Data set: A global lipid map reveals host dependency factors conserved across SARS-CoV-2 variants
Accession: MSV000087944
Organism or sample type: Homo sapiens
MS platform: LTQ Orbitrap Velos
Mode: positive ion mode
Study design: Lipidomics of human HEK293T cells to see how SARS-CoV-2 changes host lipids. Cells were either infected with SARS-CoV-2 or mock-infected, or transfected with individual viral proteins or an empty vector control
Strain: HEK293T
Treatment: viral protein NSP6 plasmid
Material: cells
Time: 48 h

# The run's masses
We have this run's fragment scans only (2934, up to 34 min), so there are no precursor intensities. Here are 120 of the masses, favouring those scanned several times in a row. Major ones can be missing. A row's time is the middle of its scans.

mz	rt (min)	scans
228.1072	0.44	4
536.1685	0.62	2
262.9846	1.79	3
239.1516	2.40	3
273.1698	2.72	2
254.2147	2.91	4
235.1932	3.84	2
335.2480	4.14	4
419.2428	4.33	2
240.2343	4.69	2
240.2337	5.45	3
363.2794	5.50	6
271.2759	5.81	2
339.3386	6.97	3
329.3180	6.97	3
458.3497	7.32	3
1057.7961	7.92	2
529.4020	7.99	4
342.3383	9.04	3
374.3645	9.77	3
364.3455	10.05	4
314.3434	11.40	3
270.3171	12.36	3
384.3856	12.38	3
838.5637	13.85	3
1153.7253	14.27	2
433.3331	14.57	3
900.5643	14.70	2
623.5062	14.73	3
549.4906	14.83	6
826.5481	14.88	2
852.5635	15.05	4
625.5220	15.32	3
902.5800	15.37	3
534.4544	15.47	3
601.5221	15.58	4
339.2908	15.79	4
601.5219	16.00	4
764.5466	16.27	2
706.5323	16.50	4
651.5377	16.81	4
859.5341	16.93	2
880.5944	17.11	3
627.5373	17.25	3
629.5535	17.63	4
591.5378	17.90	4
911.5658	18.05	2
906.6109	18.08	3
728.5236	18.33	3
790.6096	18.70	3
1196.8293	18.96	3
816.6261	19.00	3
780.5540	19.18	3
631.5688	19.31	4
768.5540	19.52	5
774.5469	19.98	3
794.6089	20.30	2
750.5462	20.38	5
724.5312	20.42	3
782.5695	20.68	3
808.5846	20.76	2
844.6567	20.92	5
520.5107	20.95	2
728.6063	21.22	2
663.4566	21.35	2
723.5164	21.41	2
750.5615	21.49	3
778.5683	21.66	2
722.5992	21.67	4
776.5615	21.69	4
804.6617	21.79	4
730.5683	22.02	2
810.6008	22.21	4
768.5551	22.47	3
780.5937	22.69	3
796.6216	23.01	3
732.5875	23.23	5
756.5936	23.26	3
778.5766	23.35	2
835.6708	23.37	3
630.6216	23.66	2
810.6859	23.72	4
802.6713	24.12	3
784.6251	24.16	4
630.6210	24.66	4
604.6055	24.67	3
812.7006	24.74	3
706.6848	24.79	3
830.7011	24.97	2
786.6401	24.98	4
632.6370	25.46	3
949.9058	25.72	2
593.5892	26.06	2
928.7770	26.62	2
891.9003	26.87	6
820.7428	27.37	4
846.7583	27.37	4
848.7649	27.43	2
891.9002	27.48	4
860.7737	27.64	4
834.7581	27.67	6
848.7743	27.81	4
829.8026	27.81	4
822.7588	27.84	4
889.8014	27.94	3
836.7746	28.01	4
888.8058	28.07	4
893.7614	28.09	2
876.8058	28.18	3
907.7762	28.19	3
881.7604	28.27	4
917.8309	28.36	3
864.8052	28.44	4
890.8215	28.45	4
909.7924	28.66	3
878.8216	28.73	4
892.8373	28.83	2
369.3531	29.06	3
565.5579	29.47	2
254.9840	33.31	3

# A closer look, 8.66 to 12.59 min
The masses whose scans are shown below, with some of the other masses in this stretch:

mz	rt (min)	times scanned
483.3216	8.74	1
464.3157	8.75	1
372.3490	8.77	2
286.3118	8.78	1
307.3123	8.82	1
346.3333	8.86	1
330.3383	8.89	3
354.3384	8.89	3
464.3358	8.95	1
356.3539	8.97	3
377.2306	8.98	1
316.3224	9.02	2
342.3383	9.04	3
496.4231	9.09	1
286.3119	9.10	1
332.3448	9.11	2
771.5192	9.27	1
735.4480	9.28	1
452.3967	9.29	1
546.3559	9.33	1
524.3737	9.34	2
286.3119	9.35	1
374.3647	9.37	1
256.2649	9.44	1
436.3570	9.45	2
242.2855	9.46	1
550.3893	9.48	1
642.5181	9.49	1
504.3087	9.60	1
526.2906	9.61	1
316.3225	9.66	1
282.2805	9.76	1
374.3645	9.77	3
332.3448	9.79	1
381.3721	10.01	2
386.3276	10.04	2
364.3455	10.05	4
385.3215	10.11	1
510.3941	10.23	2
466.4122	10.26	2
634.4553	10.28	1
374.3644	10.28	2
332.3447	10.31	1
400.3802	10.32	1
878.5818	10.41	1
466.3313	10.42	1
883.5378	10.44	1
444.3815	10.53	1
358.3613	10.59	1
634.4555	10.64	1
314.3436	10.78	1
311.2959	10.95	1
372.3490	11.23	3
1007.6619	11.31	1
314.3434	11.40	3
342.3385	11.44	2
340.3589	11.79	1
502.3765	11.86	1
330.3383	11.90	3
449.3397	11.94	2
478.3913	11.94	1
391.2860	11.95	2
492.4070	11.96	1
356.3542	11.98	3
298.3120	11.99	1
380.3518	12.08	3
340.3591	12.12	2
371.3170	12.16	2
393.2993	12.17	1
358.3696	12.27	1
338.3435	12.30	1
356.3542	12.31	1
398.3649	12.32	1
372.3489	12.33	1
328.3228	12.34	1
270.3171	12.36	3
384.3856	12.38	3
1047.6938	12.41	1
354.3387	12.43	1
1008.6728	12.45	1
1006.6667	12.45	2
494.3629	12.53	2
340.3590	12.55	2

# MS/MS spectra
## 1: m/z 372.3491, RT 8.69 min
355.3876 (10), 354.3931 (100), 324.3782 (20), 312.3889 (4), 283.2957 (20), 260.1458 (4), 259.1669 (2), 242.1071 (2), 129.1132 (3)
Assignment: Ion formula probably C22H46NO3+. Much of the strong signal is not assigned to this ion.

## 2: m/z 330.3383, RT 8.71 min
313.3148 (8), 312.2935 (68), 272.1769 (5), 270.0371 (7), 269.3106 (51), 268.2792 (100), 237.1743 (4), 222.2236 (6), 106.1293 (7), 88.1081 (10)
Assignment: Ion formula probably C20H44NO2+. Much of the strong signal is not assigned to this ion.

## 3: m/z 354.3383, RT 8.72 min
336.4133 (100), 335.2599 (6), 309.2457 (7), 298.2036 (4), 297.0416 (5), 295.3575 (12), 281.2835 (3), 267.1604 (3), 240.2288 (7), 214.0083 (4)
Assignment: Ion formula probably C22H44NO2+. A better scan would help confirm this. Much of the strong signal is not assigned to this ion.

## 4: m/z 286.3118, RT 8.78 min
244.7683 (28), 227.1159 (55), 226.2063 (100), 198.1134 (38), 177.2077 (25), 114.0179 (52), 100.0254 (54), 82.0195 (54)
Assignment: Ion formula probably C18H40NO+. Much of the strong signal is not assigned to this ion.

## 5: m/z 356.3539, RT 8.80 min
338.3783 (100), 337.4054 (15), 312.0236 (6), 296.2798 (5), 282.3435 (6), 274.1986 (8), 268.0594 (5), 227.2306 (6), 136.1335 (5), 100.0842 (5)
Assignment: Composition C22H46NO2+; not identified further. Much of the strong signal is not assigned to this ion.

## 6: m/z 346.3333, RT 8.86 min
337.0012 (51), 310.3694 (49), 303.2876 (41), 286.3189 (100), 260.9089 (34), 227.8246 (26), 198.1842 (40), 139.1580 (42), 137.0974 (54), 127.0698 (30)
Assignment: Ion formula probably C20H44NO3+. Much of the strong signal is not assigned to this ion.

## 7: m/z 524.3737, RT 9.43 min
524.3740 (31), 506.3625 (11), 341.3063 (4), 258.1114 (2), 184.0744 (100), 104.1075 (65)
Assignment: Lipid: LPC 18:0 (C26H54NO7P, [M+H]+). Branching and the place of the chain on the backbone are not determined.
Assigned peaks:
104.1075 C5H14NO+
184.0744 C5H15NO4P+
506.3625 C26H53NO6P+
524.3740 C26H55NO7P+ (precursor)

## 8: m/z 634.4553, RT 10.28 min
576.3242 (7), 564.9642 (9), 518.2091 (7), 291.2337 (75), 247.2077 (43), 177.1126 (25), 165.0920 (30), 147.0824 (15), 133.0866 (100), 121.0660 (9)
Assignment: Nonoxynol-9, CCCCCCCCCc1ccc(OCCOCCOCCOCCOCCOCCOCCOCCOCCO)cc1 or a close isomer (C33H60O10, [M+NH4]+). Estimated probability 0.96.
Assigned peaks:
121.0660 C8H9O+
133.0866 C6H13O3+
165.0920 C10H13O2+
177.1126 C8H17O4+
247.2077 C17H27O+
291.2337 C19H31O2+
Chance of each structure for C33H60O10 [M+NH4]+:
Nonoxynol-9, CCCCCCCCCc1ccc(OCCOCCOCCOCCOCCOCCOCCOCCOCCO)cc1, p=0.32
CCC(C)CC(C)(CC)c1ccc(OCCOCCOCCOCCOCCOCCOCCOCCOCCO)cc1, p=0.06
CCC(C)CCC(CC)c1ccc(OCCOCCOCCOCCOCCOCCOCCOCCOCCO)cc1, p=0.05
CCCCCCC(C)(C)c1ccc(OCCOCCOCCOCCOCCOCCOCCOCCOCCO)cc1, p=0.04
other, p=0.53

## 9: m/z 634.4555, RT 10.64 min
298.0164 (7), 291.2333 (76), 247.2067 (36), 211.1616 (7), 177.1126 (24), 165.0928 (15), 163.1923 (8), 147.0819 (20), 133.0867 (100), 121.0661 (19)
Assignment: Nonoxynol-9, CCCCCCCCCc1ccc(OCCOCCOCCOCCOCCOCCOCCOCCOCCO)cc1 or a close isomer (C33H60O10, [M+NH4]+). Estimated probability 0.96. Likely class: Phenol ethers.
Assigned peaks:
121.0661 C8H9O+
133.0867 C6H13O3+
147.0819 C10H11O+
165.0928 C10H13O2+
177.1126 C8H17O4+
247.2067 C17H27O+
291.2333 C19H31O2+
Chance of each structure for C33H60O10 [M+NH4]+:
Nonoxynol-9, CCCCCCCCCc1ccc(OCCOCCOCCOCCOCCOCCOCCOCCOCCO)cc1, p=0.32
CCC(C)CC(C)(CC)c1ccc(OCCOCCOCCOCCOCCOCCOCCOCCOCCO)cc1, p=0.06
CCC(C)CCC(CC)c1ccc(OCCOCCOCCOCCOCCOCCOCCOCCOCCO)cc1, p=0.05
CCCCCCC(C)(C)c1ccc(OCCOCCOCCOCCOCCOCCOCCOCCOCCO)cc1, p=0.04
other, p=0.53

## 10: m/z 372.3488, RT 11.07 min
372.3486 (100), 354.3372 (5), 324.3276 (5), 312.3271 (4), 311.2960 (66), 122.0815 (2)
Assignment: Composition C22H46NO3+; not identified further. Estimated probability 1.00.
Assigned peaks:
311.2960 C20H39O2+
312.3271 C20H42NO+
324.3276 C21H42NO+
354.3372 C22H44NO2+
372.3486 C22H46NO3+ (precursor)

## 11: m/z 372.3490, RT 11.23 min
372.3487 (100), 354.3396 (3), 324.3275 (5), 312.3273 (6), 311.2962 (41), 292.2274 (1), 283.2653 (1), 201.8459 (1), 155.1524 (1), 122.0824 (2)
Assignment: Ion C22H46NO3+, likely [M+H]+ of C22H45NO3; structure open. Estimated probability 0.73.
Assigned peaks:
311.2962 C20H39O2+
312.3273 C20H42NO+
324.3275 C21H42NO+
354.3396 C22H44NO2+
372.3487 C22H46NO3+ (precursor)
Chance of each structure for C22H45NO3 [M+H]+:
N,N-bis(2-hydroxyethyl)octadecanamide, CCCCCCCCCCCCCCCCCC(=O)N(CCO)CCO, p=0.17
2-(2-hydroxyethylamino)ethyl octadecanoate, CCCCCCCCCCCCCCCCCC(=O)OCCNCCO, p=0.07
other, p=0.76

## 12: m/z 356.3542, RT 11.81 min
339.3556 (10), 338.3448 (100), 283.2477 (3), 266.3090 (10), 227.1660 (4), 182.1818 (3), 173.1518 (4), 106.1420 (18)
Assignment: Composition C22H46NO2+; not identified further. Estimated probability 0.99.
Assigned peaks:
338.3448 C22H44NO+
Chance of each structure for C22H45NO2 [M+H]+:
N-butyl-12-hydroxyoctadecanamide, CCCCCCC(O)CCCCCCCCCCC(=O)NCCCC, p=0.07
6-(hexadecylamino)hexanoic acid, CCCCCCCCCCCCCCCCNCCCCCC(=O)O, p=0.04
other, p=0.89

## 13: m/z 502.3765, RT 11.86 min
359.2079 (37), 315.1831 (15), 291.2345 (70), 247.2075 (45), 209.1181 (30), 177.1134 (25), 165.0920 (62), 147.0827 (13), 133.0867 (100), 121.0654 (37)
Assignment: Tentatively CCCCCCCCCc1ccc(OCCOCCOCCOCCOCCOCCO)cc1 or a related isomer (C27H48O7, [M+NH4]+). Estimated probability 0.51.
Assigned peaks:
121.0654 C8H9O+
165.0920 C10H13O2+
209.1181 C12H17O3+
247.2075 C17H27O+
315.1831 C16H27O6+
359.2079 C18H31O7+
Chance of each structure for C27H48O7 [M+NH4]+:
CCCCCCCCCc1ccc(OCCOCCOCCOCCOCCOCCO)cc1, p=0.37
CCCCCCC(C)(C)c1ccc(OCCOCCOCCOCCOCCOCCO)cc1, p=0.29
CCC(C)CCC(CC)c1ccc(OCCOCCOCCOCCOCCOCCO)cc1, p=0.04
other, p=0.30

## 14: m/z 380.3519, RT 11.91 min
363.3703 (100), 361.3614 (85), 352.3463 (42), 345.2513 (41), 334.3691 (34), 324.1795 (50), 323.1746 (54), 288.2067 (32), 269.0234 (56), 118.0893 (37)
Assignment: Composition C22H47NNaO2+; not identified further. Another ion of the same compound would help confirm this. Much of the strong signal is not assigned to this ion.

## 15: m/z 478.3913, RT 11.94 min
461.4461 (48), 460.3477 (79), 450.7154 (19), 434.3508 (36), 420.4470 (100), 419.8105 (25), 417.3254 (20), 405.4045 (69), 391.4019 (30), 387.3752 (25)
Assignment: Ion formula probably C29H52NO4+. A better scan would help confirm this. Much of the strong signal is not assigned to this ion.

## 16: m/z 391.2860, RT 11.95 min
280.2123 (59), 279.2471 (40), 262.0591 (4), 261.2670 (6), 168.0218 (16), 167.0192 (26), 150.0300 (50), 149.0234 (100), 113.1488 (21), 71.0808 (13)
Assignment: Ion C24H39O4+, likely [M+H]+ of C24H38O4; structure open.

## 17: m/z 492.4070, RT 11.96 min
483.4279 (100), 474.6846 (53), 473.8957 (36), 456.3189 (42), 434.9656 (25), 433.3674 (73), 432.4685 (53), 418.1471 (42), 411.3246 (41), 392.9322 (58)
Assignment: Ion formula probably C30H54NO4+. A better scan would help confirm this. Much of the strong signal is not assigned to this ion.

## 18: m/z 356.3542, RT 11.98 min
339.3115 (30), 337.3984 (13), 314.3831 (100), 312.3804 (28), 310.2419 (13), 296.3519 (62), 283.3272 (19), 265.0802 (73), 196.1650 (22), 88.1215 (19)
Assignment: Ion formula probably C22H46NO2+. Much of the strong signal is not assigned to this ion.

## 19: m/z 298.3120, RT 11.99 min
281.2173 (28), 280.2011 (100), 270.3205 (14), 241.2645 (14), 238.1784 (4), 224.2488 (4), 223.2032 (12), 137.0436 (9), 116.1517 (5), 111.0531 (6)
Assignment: Ion formula probably C19H40NO+. Much of the strong signal is not assigned to this ion.

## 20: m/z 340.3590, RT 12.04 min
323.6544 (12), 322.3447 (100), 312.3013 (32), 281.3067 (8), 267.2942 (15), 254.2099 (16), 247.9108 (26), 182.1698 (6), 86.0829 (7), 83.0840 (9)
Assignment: Ion formula probably C22H46NO+. A better scan would help confirm this.

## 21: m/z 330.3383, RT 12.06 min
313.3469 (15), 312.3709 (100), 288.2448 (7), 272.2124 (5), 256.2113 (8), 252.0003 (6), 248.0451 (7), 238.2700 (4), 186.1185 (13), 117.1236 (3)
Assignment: Ion formula probably C20H44NO2+. Much of the strong signal is not assigned to this ion.

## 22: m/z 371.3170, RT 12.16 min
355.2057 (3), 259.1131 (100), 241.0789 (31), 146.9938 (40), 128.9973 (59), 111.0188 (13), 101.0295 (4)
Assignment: Ion formula probably C22H43O4+. Much of the strong signal is not assigned to this ion.

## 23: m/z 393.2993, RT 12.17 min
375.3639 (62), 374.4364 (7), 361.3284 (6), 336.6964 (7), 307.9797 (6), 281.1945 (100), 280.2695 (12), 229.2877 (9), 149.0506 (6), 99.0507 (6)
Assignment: Composition C22H42NaO4+; not identified further. Another ion of the same compound would help confirm this. Much of the strong signal is not assigned to this ion.

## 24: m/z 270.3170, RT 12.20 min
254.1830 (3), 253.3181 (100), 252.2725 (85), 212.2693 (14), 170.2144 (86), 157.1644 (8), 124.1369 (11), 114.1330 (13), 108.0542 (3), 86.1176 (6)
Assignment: Ion formula probably C18H40N+. Much of the strong signal is not assigned to this ion.

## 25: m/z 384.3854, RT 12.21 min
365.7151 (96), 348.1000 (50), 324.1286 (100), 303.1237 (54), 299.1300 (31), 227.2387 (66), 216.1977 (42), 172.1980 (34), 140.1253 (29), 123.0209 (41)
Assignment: Ion formula probably C24H50NO2+. Much of the strong signal is not assigned to this ion.

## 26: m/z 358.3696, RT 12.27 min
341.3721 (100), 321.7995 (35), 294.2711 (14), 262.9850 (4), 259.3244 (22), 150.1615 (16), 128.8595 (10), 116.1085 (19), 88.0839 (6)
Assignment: Ion C22H48NO2+, likely [M+H]+ of C22H47NO2; structure open. Much of the strong signal is not assigned to this ion.

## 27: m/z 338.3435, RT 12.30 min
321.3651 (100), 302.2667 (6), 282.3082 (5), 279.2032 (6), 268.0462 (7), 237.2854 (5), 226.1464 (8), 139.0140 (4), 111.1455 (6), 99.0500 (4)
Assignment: Composition C22H44NO+; not identified further. A better scan would help confirm this. Much of the strong signal is not assigned to this ion.

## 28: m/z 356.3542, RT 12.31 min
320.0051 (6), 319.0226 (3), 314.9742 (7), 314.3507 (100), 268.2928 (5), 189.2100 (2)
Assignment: Ion formula probably C22H46NO2+. Much of the strong signal is not assigned to this ion.

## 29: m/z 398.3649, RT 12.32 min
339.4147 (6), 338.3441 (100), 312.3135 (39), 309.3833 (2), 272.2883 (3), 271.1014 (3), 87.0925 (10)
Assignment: Composition C24H48NO3+; not identified further. A better scan would help confirm this. Estimated probability 0.97.
Assigned peaks:
338.3441 C22H44NO+

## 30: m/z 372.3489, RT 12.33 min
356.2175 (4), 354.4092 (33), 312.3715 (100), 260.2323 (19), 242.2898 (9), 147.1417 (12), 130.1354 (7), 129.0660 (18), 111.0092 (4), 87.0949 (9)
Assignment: Ion formula probably C22H46NO3+. Much of the strong signal is not assigned to this ion.

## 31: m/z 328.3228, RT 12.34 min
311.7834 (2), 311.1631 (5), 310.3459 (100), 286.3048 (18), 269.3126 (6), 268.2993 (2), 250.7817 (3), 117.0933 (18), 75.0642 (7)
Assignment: Ion formula probably C20H42NO2+. Much of the strong signal is not assigned to this ion.

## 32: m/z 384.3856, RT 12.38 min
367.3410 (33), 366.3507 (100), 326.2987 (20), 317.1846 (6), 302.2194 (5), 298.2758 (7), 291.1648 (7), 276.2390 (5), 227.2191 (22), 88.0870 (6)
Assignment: Composition C24H50NO2+; not identified further. Estimated probability 0.93.
Assigned peaks:
298.2758 C18H36NO2+

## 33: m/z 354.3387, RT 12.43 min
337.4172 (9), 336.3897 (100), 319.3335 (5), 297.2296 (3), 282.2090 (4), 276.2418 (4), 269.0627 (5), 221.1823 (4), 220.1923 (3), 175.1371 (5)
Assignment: Ion formula probably C22H44NO2+. A better scan would help confirm this. Much of the strong signal is not assigned to this ion.

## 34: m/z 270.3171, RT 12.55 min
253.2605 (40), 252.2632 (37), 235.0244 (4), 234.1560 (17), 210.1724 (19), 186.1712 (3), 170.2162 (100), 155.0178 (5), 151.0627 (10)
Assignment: Ion formula probably C18H40N+. Much of the strong signal is not assigned to this ion.

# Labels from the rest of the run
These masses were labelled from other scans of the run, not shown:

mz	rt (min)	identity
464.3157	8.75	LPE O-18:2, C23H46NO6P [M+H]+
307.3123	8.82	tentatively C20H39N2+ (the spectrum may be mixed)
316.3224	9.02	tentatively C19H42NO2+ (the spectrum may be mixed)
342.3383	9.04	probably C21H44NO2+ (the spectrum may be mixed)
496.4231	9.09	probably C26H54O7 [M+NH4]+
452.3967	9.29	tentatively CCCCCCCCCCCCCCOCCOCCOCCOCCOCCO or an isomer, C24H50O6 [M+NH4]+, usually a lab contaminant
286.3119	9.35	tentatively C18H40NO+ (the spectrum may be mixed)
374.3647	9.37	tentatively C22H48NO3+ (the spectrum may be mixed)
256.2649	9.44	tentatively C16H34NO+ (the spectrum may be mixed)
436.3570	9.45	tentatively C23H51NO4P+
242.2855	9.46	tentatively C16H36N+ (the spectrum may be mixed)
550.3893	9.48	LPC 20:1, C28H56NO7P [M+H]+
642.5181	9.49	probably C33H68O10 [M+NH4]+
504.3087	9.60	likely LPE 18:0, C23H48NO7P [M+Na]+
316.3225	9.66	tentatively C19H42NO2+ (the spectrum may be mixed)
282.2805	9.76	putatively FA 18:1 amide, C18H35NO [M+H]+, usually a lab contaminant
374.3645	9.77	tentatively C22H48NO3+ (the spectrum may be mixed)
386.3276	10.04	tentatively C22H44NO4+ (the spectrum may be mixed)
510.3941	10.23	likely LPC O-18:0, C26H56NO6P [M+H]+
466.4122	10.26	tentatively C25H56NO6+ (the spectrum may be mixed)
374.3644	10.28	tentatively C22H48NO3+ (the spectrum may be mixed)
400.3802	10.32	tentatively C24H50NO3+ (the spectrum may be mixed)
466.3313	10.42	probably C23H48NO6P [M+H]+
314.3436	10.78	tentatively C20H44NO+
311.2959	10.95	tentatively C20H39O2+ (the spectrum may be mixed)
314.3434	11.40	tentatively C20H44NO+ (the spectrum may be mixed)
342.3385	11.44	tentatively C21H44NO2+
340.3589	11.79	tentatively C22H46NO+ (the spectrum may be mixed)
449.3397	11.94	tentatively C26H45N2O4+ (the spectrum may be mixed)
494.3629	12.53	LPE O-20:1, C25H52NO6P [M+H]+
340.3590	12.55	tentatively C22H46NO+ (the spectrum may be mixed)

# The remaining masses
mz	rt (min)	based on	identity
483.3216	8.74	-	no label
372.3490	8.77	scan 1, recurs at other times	tentatively C22H46NO3+ (the spectrum may be mixed) (perhaps background, or a peak's tail)
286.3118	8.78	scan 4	tentatively C18H40NO+ (the spectrum may be mixed)
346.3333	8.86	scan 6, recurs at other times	tentatively C20H44NO3+ (the spectrum may be mixed) (perhaps background, or a peak's tail)
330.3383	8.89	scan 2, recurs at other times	tentatively C20H44NO2+ (the spectrum may be mixed) (perhaps background, or a peak's tail)
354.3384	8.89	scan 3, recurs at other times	tentatively C22H44NO2+ (the spectrum may be mixed) (perhaps background, or a peak's tail)
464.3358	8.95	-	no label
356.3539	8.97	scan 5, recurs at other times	probably C22H46NO2+ (the spectrum may be mixed) (perhaps background, or a peak's tail)
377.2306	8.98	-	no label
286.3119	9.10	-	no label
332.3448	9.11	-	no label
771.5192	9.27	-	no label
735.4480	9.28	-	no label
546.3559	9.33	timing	probably [M+Na]+ of the molecule that gives 524.3737 (LPC 18:0)
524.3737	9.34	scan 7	LPC 18:0, C26H54NO7P [M+H]+
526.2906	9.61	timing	probably [M+2Na-H]+ of the molecule that gives 504.3087 (likely LPE 18:0)
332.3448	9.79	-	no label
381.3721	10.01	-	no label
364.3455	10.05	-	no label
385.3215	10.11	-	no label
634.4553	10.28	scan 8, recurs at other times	Nonoxynol-9 or an isomer, C33H60O10 [M+NH4]+, usually a lab contaminant (perhaps background, or a peak's tail)
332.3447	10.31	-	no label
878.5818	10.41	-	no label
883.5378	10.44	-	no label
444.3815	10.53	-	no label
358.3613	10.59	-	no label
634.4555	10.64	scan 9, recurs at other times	Nonoxynol-9 or an isomer, C33H60O10 [M+NH4]+, usually a lab contaminant (perhaps background, or a peak's tail)
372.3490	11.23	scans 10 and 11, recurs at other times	probably C22H45NO3 [M+H]+ (perhaps background, or a peak's tail)
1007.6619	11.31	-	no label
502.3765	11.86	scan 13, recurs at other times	tentatively CCCCCCCCCc1ccc(OCCOCCOCCOCCOCCOCCO)cc1 or an isomer, C27H48O7 [M+NH4]+, usually a lab contaminant (perhaps background, or a peak's tail)
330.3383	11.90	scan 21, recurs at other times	tentatively C20H44NO2+ (the spectrum may be mixed) (perhaps background, or a peak's tail)
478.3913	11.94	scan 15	tentatively C29H52NO4+ (the spectrum may be mixed)
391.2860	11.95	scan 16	probably C24H38O4 [M+H]+
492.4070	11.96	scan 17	tentatively C30H54NO4+ (the spectrum may be mixed)
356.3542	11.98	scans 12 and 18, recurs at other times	C22H46NO2+ (perhaps background, or a peak's tail)
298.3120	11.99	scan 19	tentatively C19H40NO+ (the spectrum may be mixed)
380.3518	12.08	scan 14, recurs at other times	probably C22H47NNaO2+ (the spectrum may be mixed) (perhaps background, or a peak's tail)
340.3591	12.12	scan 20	tentatively C22H46NO+
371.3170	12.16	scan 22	tentatively C22H43O4+ (the spectrum may be mixed)
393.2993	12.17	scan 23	probably C22H42NaO4+ (the spectrum may be mixed)
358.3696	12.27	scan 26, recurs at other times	probably C22H47NO2 [M+H]+ (the spectrum may be mixed) (perhaps background, or a peak's tail)
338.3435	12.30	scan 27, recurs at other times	probably C22H44NO+ (the spectrum may be mixed) (perhaps background, or a peak's tail)
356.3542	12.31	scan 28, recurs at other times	tentatively C22H46NO2+ (the spectrum may be mixed) (perhaps background, or a peak's tail)
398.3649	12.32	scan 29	probably C24H48NO3+
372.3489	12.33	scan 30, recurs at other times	tentatively C22H46NO3+ (the spectrum may be mixed) (perhaps background, or a peak's tail)
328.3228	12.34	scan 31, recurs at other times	tentatively C20H42NO2+ (the spectrum may be mixed) (perhaps background, or a peak's tail)
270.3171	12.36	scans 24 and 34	tentatively C18H40N+ (the spectrum may be mixed)
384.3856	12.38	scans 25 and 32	tentatively C24H50NO2+ (the spectrum may be mixed)
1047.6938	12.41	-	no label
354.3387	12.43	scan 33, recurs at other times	tentatively C22H44NO2+ (the spectrum may be mixed) (perhaps background, or a peak's tail)
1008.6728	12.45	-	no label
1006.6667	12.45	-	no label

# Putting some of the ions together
- At 9.34 min, 2 masses probably come from one molecule, LPC 18:0 (C26H54NO7P): 524.3737 [M+H]+ and 546.3559 [M+Na]+.
- At 9.60 min, 2 masses probably come from one molecule, likely LPE 18:0 (C23H48NO7P): 504.3087 [M+Na]+ and 526.2906 [M+2Na-H]+.